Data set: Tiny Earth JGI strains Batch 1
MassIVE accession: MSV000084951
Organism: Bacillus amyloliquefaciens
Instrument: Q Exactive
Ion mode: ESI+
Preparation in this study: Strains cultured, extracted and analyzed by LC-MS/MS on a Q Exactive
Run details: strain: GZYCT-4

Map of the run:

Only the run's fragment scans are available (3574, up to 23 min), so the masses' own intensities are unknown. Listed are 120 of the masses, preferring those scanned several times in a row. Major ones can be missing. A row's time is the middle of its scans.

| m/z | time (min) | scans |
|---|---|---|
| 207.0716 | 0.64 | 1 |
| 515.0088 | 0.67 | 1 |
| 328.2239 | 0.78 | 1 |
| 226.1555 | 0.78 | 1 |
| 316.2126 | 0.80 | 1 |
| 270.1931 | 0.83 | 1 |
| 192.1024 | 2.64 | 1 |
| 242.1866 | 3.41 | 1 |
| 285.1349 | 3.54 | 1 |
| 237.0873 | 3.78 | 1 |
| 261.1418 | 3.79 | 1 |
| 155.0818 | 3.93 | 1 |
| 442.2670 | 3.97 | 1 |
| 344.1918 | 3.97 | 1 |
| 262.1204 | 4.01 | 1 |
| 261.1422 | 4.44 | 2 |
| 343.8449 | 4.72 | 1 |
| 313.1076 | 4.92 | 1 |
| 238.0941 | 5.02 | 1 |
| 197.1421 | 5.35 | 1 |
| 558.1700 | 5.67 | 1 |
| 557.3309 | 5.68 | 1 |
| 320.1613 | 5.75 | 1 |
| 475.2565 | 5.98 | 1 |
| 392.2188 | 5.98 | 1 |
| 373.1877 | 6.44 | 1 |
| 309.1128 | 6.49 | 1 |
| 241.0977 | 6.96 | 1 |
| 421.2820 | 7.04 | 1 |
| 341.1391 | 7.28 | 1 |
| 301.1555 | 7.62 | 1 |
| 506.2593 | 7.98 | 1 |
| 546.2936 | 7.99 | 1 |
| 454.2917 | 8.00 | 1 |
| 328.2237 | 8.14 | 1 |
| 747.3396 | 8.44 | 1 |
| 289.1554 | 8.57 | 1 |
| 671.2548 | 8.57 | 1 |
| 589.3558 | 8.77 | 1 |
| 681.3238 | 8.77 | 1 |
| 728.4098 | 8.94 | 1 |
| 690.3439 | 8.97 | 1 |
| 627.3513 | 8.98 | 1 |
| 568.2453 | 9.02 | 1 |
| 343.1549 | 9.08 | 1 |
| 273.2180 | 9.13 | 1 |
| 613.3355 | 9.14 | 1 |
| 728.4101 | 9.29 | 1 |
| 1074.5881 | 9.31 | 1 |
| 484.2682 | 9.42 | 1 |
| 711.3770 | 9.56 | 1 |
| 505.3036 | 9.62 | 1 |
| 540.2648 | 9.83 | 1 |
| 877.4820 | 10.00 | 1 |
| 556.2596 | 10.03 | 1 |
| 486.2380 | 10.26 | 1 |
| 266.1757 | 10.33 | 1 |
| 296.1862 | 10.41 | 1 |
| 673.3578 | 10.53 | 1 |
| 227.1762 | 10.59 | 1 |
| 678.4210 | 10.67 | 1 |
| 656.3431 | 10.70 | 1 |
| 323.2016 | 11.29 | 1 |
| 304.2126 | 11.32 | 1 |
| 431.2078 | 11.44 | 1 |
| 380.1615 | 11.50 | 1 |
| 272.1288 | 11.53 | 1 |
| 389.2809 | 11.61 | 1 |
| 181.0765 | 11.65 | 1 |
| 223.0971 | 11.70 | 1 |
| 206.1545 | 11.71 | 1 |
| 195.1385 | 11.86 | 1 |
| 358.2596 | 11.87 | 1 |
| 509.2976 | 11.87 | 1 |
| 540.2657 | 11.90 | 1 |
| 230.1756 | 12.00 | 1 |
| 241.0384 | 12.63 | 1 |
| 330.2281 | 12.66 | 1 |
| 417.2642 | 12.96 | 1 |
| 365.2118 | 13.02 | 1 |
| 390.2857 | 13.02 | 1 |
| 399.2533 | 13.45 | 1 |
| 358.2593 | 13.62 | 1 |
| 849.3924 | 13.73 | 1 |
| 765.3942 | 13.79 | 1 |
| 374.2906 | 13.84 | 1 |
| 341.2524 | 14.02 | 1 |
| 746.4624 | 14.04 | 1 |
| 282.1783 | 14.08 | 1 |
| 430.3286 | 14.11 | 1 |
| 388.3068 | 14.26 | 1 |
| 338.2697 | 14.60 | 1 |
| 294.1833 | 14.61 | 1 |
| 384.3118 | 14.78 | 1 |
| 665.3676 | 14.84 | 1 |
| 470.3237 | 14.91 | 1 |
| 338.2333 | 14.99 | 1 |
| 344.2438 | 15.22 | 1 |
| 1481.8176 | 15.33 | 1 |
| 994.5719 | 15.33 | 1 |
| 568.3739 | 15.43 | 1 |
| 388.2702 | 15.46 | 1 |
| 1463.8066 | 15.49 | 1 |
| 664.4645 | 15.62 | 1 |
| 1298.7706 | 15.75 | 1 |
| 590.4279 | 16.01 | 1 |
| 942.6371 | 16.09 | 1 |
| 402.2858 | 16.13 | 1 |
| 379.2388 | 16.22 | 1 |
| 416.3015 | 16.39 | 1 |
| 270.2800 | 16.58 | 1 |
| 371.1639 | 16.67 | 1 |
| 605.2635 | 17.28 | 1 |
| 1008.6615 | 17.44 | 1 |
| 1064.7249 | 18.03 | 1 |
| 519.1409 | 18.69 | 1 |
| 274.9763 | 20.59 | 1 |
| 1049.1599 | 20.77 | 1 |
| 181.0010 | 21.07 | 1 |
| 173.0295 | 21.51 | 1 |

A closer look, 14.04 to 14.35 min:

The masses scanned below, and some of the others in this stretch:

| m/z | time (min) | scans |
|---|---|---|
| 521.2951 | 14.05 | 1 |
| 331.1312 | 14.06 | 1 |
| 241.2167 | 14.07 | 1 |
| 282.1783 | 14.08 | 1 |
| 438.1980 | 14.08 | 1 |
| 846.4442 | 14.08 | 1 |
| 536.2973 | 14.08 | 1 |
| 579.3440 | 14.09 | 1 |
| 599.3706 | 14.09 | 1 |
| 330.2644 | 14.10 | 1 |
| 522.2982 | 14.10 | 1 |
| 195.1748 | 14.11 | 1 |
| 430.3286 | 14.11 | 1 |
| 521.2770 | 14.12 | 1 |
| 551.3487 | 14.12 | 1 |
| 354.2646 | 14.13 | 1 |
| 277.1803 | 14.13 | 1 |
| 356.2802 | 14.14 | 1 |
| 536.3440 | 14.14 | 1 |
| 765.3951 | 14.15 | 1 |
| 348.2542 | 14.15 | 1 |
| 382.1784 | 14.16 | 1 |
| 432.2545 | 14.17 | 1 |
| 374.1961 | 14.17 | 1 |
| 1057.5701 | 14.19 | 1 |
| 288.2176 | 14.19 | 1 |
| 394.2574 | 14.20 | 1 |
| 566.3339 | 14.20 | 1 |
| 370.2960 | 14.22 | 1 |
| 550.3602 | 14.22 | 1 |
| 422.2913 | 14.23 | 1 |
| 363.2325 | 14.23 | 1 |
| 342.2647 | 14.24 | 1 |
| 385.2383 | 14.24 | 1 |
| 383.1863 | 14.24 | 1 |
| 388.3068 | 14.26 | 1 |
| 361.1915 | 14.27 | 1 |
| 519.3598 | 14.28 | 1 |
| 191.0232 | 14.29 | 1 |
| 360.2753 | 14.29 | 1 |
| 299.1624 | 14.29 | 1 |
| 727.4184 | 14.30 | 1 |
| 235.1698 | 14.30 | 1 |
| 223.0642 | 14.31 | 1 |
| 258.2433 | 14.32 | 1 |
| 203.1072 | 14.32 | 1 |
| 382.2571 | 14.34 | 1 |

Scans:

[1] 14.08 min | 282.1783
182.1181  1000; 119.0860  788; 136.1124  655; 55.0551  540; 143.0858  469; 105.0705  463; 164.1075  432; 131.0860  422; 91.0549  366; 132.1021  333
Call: Small ions: 132.1021 C6H14NO2+.

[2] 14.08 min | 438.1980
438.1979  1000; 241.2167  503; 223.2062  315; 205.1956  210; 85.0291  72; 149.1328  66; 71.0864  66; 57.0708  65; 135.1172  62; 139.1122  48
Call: Tentative formulas, best first: C18H32NO11+, score 0.88. Assuming C18H32NO11+: assigned ions: 241.2167 C15H29O2+, 223.2062 C15H27O+, 205.1956 C15H25+, 149.1328 C11H17+, 139.1122 C9H15O+, 135.1172 C10H15+, 85.0291 C4H5O2+, 71.0864 C5H11+, 57.0708 C4H9+.

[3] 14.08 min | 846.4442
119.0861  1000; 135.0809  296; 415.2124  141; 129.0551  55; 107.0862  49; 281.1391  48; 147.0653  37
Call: Small ions: 135.0809 C9H11O+, 129.0551 C6H9O3+, 119.0861 C9H11+.

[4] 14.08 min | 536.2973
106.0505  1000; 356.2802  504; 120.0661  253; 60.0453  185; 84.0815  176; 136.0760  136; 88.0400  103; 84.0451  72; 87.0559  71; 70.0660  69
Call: Tentative formulas, best first: C27H42N3O8+, score 0.08. Small ions: 136.0760 C8H10NO+, 120.0661 C4H10NO3+, 106.0505 C3H8NO3+, 88.0400 C3H6NO2+, 87.0559 C3H7N2O+, 84.0815 C5H10N+, 84.0451 C4H6NO+.

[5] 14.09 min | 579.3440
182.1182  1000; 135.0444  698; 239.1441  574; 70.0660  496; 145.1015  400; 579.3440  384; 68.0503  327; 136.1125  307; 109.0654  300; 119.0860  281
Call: Ion formula probably C34H47N2O6+. (p = 0.81).
Assigned peaks: 579.3440 precursor; 239.1441 C17H19O+; 182.1182 C10H16NO2+; 145.1015 C11H13+; 136.1125 C9H14N+; 135.0444 C8H7O2+; 119.0860 C9H11+; 109.0654 C7H9O+; 70.0660 C4H8N+; 68.0503 C4H6N+

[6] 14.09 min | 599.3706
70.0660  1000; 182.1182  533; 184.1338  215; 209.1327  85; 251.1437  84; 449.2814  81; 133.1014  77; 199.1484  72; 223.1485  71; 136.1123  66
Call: Ion formula probably C34H51N2O7+. (p = 0.78).
Assigned peaks: 449.2814 C28H37N2O3+; 251.1437 C18H19O+; 223.1485 C17H19+; 209.1327 C16H17+; 199.1484 C15H19+; 184.1338 C10H18NO2+; 182.1182 C10H16NO2+; 136.1123 C9H14N+; 133.1014 C10H13+; 70.0660 C4H8N+

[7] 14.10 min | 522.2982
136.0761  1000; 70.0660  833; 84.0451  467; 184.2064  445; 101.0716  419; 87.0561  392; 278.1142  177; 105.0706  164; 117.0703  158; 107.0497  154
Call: Small ions: 136.0761 C8H10NO+, 117.0703 C9H9+, 107.0497 C7H7O+, 105.0706 C8H9+, 101.0716 C4H9N2O+, 87.0561 C3H7N2O+, 84.0451 C4H6NO+.

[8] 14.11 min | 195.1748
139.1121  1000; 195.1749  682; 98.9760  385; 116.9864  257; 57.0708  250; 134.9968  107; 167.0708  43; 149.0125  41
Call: C13H23O+; most likely C13H22O as [M+H]+. No structure assigned. (p = 0.76).
Assigned peaks: 195.1749 precursor; 139.1121 C9H15O+; 57.0708 C4H9+

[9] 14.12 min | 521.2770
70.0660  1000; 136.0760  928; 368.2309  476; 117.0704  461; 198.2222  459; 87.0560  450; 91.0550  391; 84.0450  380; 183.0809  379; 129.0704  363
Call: Small ions: 136.0760 C8H10NO+, 129.0704 C10H9+, 117.0704 C9H9+, 91.0550 C7H7+, 87.0560 C3H7N2O+, 84.0450 C4H6NO+.

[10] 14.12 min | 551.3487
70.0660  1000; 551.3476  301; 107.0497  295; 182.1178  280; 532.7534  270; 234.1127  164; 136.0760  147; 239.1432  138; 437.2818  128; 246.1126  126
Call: Small ions: 136.0760 C8H10NO+, 107.0497 C7H7O+.

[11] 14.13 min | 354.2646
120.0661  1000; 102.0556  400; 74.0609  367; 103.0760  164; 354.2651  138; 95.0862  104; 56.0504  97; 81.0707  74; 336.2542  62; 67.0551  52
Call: C20H36NO4+; most likely C20H35NO4 as [M+H]+. No structure assigned. (p = 0.87).
Assigned peaks: 354.2651 precursor; 336.2542 C20H34NO3+; 120.0661 C4H10NO3+; 103.0760 C5H11O2+; 102.0556 C4H8NO2+; 95.0862 C7H11+; 81.0707 C6H9+; 74.0609 C3H8NO+; 67.0551 C5H7+; 56.0504 C3H6N+

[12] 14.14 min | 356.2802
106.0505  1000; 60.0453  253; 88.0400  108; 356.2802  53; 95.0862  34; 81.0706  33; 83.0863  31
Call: Ion formula C20H38NO4+; adduct and structure open. (p = 1.00). Class: Carboxylic acids and derivatives.
Assigned peaks: 356.2802 precursor; 106.0505 C3H8NO3+; 88.0400 C3H6NO2+; 60.0453 C2H6NO+

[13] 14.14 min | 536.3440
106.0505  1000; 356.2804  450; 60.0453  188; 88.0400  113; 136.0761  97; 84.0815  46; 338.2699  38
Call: Ion formula probably C26H50NO10+. A better scan would help confirm this. (p = 0.80).
Assigned peaks: 356.2804 C20H38NO4+; 136.0761 C8H10NO+; 106.0505 C3H8NO3+; 88.0400 C3H6NO2+; 84.0815 C5H10N+; 60.0453 C2H6NO+

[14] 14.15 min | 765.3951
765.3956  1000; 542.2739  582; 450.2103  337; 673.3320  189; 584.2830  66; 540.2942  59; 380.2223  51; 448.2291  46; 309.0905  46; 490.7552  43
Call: Ion formula probably C40H58N2NaO11+. This ion alone may not settle the call. (p = 0.71).
Assigned peaks: 765.3956 precursor; 673.3320 C33H50N2NaO11+; 542.2739 C28H41NNaO8+; 540.2942 C29H43NNaO7+; 450.2103 C21H33NNaO8+; 309.0905 C20H14NaO2+

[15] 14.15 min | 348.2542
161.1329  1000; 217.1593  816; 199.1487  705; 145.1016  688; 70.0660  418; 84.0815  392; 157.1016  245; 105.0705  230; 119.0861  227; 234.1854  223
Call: Ion formula C21H34NO3+; adduct and structure open. (p = 0.99).
Assigned peaks: 234.1854 C15H24NO+; 217.1593 C15H21O+; 199.1487 C15H19+; 161.1329 C12H17+; 157.1016 C12H13+; 145.1016 C11H13+; 119.0861 C9H11+; 105.0705 C8H9+; 84.0815 C5H10N+; 70.0660 C4H8N+

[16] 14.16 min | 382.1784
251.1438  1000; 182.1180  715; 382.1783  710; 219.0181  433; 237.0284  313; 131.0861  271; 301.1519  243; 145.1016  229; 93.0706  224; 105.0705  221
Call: Small ions: 145.1016 C11H13+, 131.0861 C10H11+, 105.0705 C8H9+, 93.0706 C7H9+.

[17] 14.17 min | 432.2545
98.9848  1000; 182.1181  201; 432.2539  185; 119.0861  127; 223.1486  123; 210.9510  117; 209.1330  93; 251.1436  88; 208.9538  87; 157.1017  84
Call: Small ions: 157.1017 C12H13+, 119.0861 C9H11+.

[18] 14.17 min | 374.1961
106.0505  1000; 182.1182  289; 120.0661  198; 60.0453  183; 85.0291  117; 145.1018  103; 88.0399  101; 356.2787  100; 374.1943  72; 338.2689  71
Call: Tentative formulas, best first: C21H28NO5+, score 0.23. Small ions: 145.1018 C11H13+, 120.0661 C4H10NO3+, 106.0505 C3H8NO3+, 88.0399 C3H6NO2+, 85.0291 C4H5O2+.

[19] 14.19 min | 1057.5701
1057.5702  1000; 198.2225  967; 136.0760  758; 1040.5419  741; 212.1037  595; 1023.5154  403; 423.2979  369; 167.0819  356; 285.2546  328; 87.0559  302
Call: C49H77N12O14+; most likely C49H76N12O14 as [M+H]+. No structure assigned. (p = 0.95).
Assigned peaks: 1057.5702 precursor; 285.2546 C16H33N2O2+; 212.1037 C9H14N3O3+; 198.2225 C13H28N+; 167.0819 C8H11N2O2+; 136.0760 C8H10NO+; 87.0559 C3H7N2O+
Ranked candidates for C49H76N12O14 [M+H]+: Iturin A-4, CC(C)CCCCCCCCCC1CC(O)=NC(CC(N)=O)C(O)=NC(Cc2ccc(O)cc2)C(O)=NC(CC(N)=O)C(O)=NC(CCC(N)=O)C(=O)N2CCCC2C(O)=NC(CC(N)=O)C(O)=NC(CO)C(O)=N1 (16%); C-15 iturin A, CCC(C)CCCCCCCCC1CC(=O)NC(CC(N)=O)C(=O)NC(Cc2ccc(O)cc2)C(=O)NC(CC(N)=O)C(=O)NC(CCC(N)=O)C(=O)N2CCCC2C(=O)NC(CC(N)=O)C(=O)NC(CO)C(=O)N1 (6%); not listed (78%)

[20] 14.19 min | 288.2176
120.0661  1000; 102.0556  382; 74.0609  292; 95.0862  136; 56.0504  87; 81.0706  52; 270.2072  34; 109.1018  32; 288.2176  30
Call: Ion formula C15H30NO4+; adduct and structure open. (p = 1.00).
Assigned peaks: 288.2176 precursor; 120.0661 C4H10NO3+; 102.0556 C4H8NO2+; 95.0862 C7H11+; 81.0706 C6H9+; 74.0609 C3H8NO+; 56.0504 C3H6N+

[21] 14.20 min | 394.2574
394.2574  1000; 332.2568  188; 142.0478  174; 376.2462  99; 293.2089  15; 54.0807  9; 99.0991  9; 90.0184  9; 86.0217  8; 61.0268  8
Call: C20H37NNaO5+; most likely C20H37NO5 as [M+Na]+. No structure assigned. (p = 1.00).
Assigned peaks: 394.2574 precursor; 376.2462 C20H35NNaO4+; 332.2568 C19H35NNaO2+; 293.2089 C16H30NaO3+; 142.0478 C4H9NNaO3+; 90.0184 C2H4NO3+; 86.0217 CH5NNaO2+

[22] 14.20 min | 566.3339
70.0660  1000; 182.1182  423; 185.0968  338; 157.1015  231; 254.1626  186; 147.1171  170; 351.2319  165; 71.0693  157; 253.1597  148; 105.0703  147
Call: Small ions: 157.1015 C12H13+, 147.1171 C11H15+, 105.0703 C8H9+.

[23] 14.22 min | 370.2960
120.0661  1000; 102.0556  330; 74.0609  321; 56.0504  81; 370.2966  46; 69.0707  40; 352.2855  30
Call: Lipid FA 17:1 amide of threonine (C21H39NO4, [M+H]+), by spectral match.
Assigned peaks: 370.2966 precursor; 352.2855 C21H38NO3+; 120.0661 C4H10NO3+; 102.0556 C4H8NO2+; 74.0609 C3H8NO+; 69.0707 C5H9+; 56.0504 C3H6N+

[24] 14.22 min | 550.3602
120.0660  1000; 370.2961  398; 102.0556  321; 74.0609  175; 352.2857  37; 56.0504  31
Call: C27H52NO10+; most likely C27H51NO10 as [M+H]+. No structure assigned. (p = 0.86).
Assigned peaks: 370.2961 C21H40NO4+; 120.0660 C4H10NO3+; 102.0556 C4H8NO2+; 74.0609 C3H8NO+

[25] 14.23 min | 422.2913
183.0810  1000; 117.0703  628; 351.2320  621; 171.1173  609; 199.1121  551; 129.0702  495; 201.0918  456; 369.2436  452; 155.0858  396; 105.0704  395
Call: Ion formula C24H40NO5+; adduct and structure open. (p = 0.99).
Assigned peaks: 369.2436 C24H33O3+; 201.0918 C13H13O2+; 199.1121 C14H15O+; 183.0810 C13H11O+; 171.1173 C13H15+; 155.0858 C12H11+; 129.0702 C10H9+; 117.0703 C9H9+; 105.0704 C8H9+

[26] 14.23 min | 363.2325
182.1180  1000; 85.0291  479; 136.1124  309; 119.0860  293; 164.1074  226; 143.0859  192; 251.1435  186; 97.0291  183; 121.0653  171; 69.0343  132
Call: Ion formula probably C25H31O2+. This ion alone may not settle the call. (p = 0.88).
Assigned peaks: 251.1435 C18H19O+; 143.0859 C11H11+; 121.0653 C8H9O+; 119.0860 C9H11+; 97.0291 C5H5O2+; 85.0291 C4H5O2+; 69.0343 C4H5O+

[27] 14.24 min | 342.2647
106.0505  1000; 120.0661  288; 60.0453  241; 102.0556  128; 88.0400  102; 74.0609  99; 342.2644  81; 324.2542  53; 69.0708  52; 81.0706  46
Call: Ion formula C19H36NO4+; adduct and structure open. (p = 1.00).
Assigned peaks: 342.2644 precursor; 324.2542 C19H34NO3+; 120.0661 C4H10NO3+; 106.0505 C3H8NO3+; 102.0556 C4H8NO2+; 88.0400 C3H6NO2+; 81.0706 C6H9+; 74.0609 C3H8NO+; 69.0708 C5H9+; 60.0453 C2H6NO+

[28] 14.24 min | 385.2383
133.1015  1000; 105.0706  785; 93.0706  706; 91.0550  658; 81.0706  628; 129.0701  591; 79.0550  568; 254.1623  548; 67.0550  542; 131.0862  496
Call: Small ions: 133.1015 C10H13+, 131.0862 C10H11+, 129.0701 C10H9+, 105.0706 C8H9+, 93.0706 C7H9+, 91.0550 C7H7+, 81.0706 C6H9+, 79.0550 C6H7+.

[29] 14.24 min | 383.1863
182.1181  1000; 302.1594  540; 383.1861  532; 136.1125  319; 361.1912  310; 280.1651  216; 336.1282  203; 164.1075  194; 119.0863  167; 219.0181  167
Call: Small ions: 164.1075 C10H14NO+, 136.1125 C9H14N+, 119.0863 C9H11+.

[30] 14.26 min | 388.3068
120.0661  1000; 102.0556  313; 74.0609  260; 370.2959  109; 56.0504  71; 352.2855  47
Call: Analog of 3-hydroxyhexadecanoyl threonine (CCCCCCCCCCCCCC(O)CC(=O)NC(C(=O)O)C(C)O); mass difference +14.0157, +CH2. That gives C21H41NO5 ([M+H]+). Most simply one more CH2 (methylated form or homolog), position undetermined.
Assigned peaks: 370.2959 C21H40NO4+; 352.2855 C21H38NO3+; 120.0661 C4H10NO3+; 102.0556 C4H8NO2+; 74.0609 C3H8NO+; 56.0504 C3H6N+

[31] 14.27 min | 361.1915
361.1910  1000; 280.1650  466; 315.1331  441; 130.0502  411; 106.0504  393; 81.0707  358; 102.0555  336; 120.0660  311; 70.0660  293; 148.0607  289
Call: Small ions: 130.0502 C5H8NO3+, 120.0660 C4H10NO3+, 106.0504 C3H8NO3+, 102.0555 C4H8NO2+, 81.0707 C6H9+.

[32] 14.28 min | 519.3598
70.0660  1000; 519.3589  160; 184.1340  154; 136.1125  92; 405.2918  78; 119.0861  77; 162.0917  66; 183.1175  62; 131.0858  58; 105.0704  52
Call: Small ions: 136.1125 C9H14N+, 131.0858 C10H11+, 119.0861 C9H11+, 105.0704 C8H9+.

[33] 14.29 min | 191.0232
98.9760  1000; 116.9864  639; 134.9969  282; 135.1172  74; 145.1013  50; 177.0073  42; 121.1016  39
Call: Reads as calcium adduct ion (CaC5H11O5+). A better scan would help confirm this. (p = 0.87)

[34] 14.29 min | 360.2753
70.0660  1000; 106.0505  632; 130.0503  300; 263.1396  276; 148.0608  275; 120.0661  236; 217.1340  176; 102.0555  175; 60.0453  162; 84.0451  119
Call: C19H38NO5+; most likely C19H37NO5 as [M+H]+. No structure assigned. (p = 0.99).
Assigned peaks: 148.0608 C5H10NO4+; 130.0503 C5H8NO3+; 120.0661 C4H10NO3+; 106.0505 C3H8NO3+; 102.0555 C4H8NO2+; 84.0451 C4H6NO+; 70.0660 C4H8N+; 60.0453 C2H6NO+
Ranked candidates for C19H37NO5 [M+H]+: 3-hydroxyhexadecanoyl serine, CCCCCCCCCCCCCC(O)CC(=O)NC(CO)C(=O)O (in silico) (13%); not listed (87%)

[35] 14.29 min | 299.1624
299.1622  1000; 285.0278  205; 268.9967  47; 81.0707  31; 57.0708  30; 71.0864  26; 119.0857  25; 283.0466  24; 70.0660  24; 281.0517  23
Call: Small ions: 119.0857 C9H11+, 81.0707 C6H9+.

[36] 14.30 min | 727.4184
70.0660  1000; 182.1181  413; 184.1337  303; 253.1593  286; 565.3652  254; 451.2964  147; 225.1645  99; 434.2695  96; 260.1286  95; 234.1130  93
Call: Neutral losses: C6H10O5 to 565.3652.

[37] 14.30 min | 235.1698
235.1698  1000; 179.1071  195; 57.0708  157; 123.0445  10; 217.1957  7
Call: Likely 3,5-Ditert-butyl-4-hydroxybenzaldehyde, CC(C)(C)c1cc(C=O)cc(C(C)(C)C)c1O (C15H22O2, [M+H]+). (p = 0.88).
Assigned peaks: 235.1698 precursor; 179.1071 C11H15O2+ (piece *c1cc(C=O)cc(C(C)(C)C)c1O); 123.0445 C7H7O2+; 57.0708 C4H9+ (piece *C(C)(C)C)
Ranked candidates for C15H22O2 [M+H]+: 3,5-Ditert-butyl-4-hydroxybenzaldehyde, CC(C)(C)c1cc(C=O)cc(C(C)(C)C)c1O (88%); 3,5-Di-tert-butylsalicylaldehyde, CC(C)(C)c1cc(C=O)c(O)c(C(C)(C)C)c1 (6%); not listed (6%)

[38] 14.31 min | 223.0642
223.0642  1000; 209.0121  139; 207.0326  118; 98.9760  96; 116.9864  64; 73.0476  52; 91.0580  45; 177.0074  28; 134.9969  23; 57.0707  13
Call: No confident match or formula.

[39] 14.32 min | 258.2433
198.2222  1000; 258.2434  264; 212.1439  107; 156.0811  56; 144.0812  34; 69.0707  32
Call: C15H32NO2+; most likely C15H31NO2 as [M+H]+. No structure assigned. (p = 0.97).
Assigned peaks: 258.2434 precursor; 198.2222 C13H28N+
Ranked candidates for C15H31NO2 [M+H]+: 3-(dodecylamino)propanoic acid, CCCCCCCCCCCCNCCC(=O)O (51%); not listed (49%)

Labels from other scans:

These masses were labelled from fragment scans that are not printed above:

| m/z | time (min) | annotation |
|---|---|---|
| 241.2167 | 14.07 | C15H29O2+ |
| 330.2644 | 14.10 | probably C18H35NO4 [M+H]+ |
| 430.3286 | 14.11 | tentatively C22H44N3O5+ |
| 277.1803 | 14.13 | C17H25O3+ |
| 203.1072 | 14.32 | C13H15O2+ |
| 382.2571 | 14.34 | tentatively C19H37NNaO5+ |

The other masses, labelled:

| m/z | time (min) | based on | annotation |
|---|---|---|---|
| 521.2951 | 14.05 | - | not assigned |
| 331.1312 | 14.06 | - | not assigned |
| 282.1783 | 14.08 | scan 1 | not assigned |
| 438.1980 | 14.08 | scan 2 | not assigned |
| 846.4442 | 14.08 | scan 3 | not assigned |
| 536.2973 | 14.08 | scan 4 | not assigned |
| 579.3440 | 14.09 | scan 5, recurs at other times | tentatively C34H47N2O6+ (perhaps background, or a peak's tail) |
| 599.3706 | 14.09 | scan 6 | tentatively C34H51N2O7+ |
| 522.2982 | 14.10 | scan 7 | not assigned |
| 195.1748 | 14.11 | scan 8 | probably C13H22O [M+H]+ |
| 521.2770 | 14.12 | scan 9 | not assigned |
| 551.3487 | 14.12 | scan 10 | not assigned |
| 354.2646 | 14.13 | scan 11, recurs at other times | probably C20H35NO4 [M+H]+ (perhaps background, or a peak's tail) |
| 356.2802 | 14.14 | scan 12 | C20H38NO4+ |
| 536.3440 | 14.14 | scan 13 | tentatively C26H50NO10+ |
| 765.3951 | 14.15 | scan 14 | tentatively C40H58N2NaO11+ |
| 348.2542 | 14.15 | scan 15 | C21H34NO3+ |
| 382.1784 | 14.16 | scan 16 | not assigned |
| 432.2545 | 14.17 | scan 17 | not assigned |
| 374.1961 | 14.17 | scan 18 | not assigned |
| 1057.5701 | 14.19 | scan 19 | probably C49H76N12O14 [M+H]+ |
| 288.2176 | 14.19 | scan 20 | C15H30NO4+ |
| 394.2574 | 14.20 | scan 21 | probably C20H37NO5 [M+Na]+ |
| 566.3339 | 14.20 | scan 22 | not assigned |
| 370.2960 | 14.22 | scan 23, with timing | putatively FA 17:1 amide of threonine, C21H39NO4 [M+H]+, though it may just be [M+H-H2O]+ of the molecule that gives 388.3068 (C21H41NO5) |
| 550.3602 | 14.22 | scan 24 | probably C27H51NO10 [M+H]+ |
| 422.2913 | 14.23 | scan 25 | C24H40NO5+ |
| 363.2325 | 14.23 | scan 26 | tentatively C25H31O2+ |
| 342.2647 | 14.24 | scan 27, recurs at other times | C19H36NO4+ (perhaps background, or a peak's tail) |
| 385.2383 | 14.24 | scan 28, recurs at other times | not assigned (perhaps background, or a peak's tail) |
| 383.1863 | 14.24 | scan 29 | not assigned |
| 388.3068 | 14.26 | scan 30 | probably C21H41NO5 [M+H]+ |
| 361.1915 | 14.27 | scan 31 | not assigned |
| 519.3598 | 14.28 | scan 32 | not assigned |
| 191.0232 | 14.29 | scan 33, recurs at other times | probably a calcium adduct ion (perhaps background, or a peak's tail) |
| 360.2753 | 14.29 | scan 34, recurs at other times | probably C19H37NO5 [M+H]+ (perhaps background, or a peak's tail) |
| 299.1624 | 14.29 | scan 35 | not assigned |
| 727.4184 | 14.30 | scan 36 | not assigned |
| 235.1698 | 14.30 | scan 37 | likely 3,5-Ditert-butyl-4-hydroxybenzaldehyde, C15H22O2 [M+H]+, usually a lab contaminant |
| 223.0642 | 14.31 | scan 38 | not assigned |
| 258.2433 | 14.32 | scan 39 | probably C15H31NO2 [M+H]+ |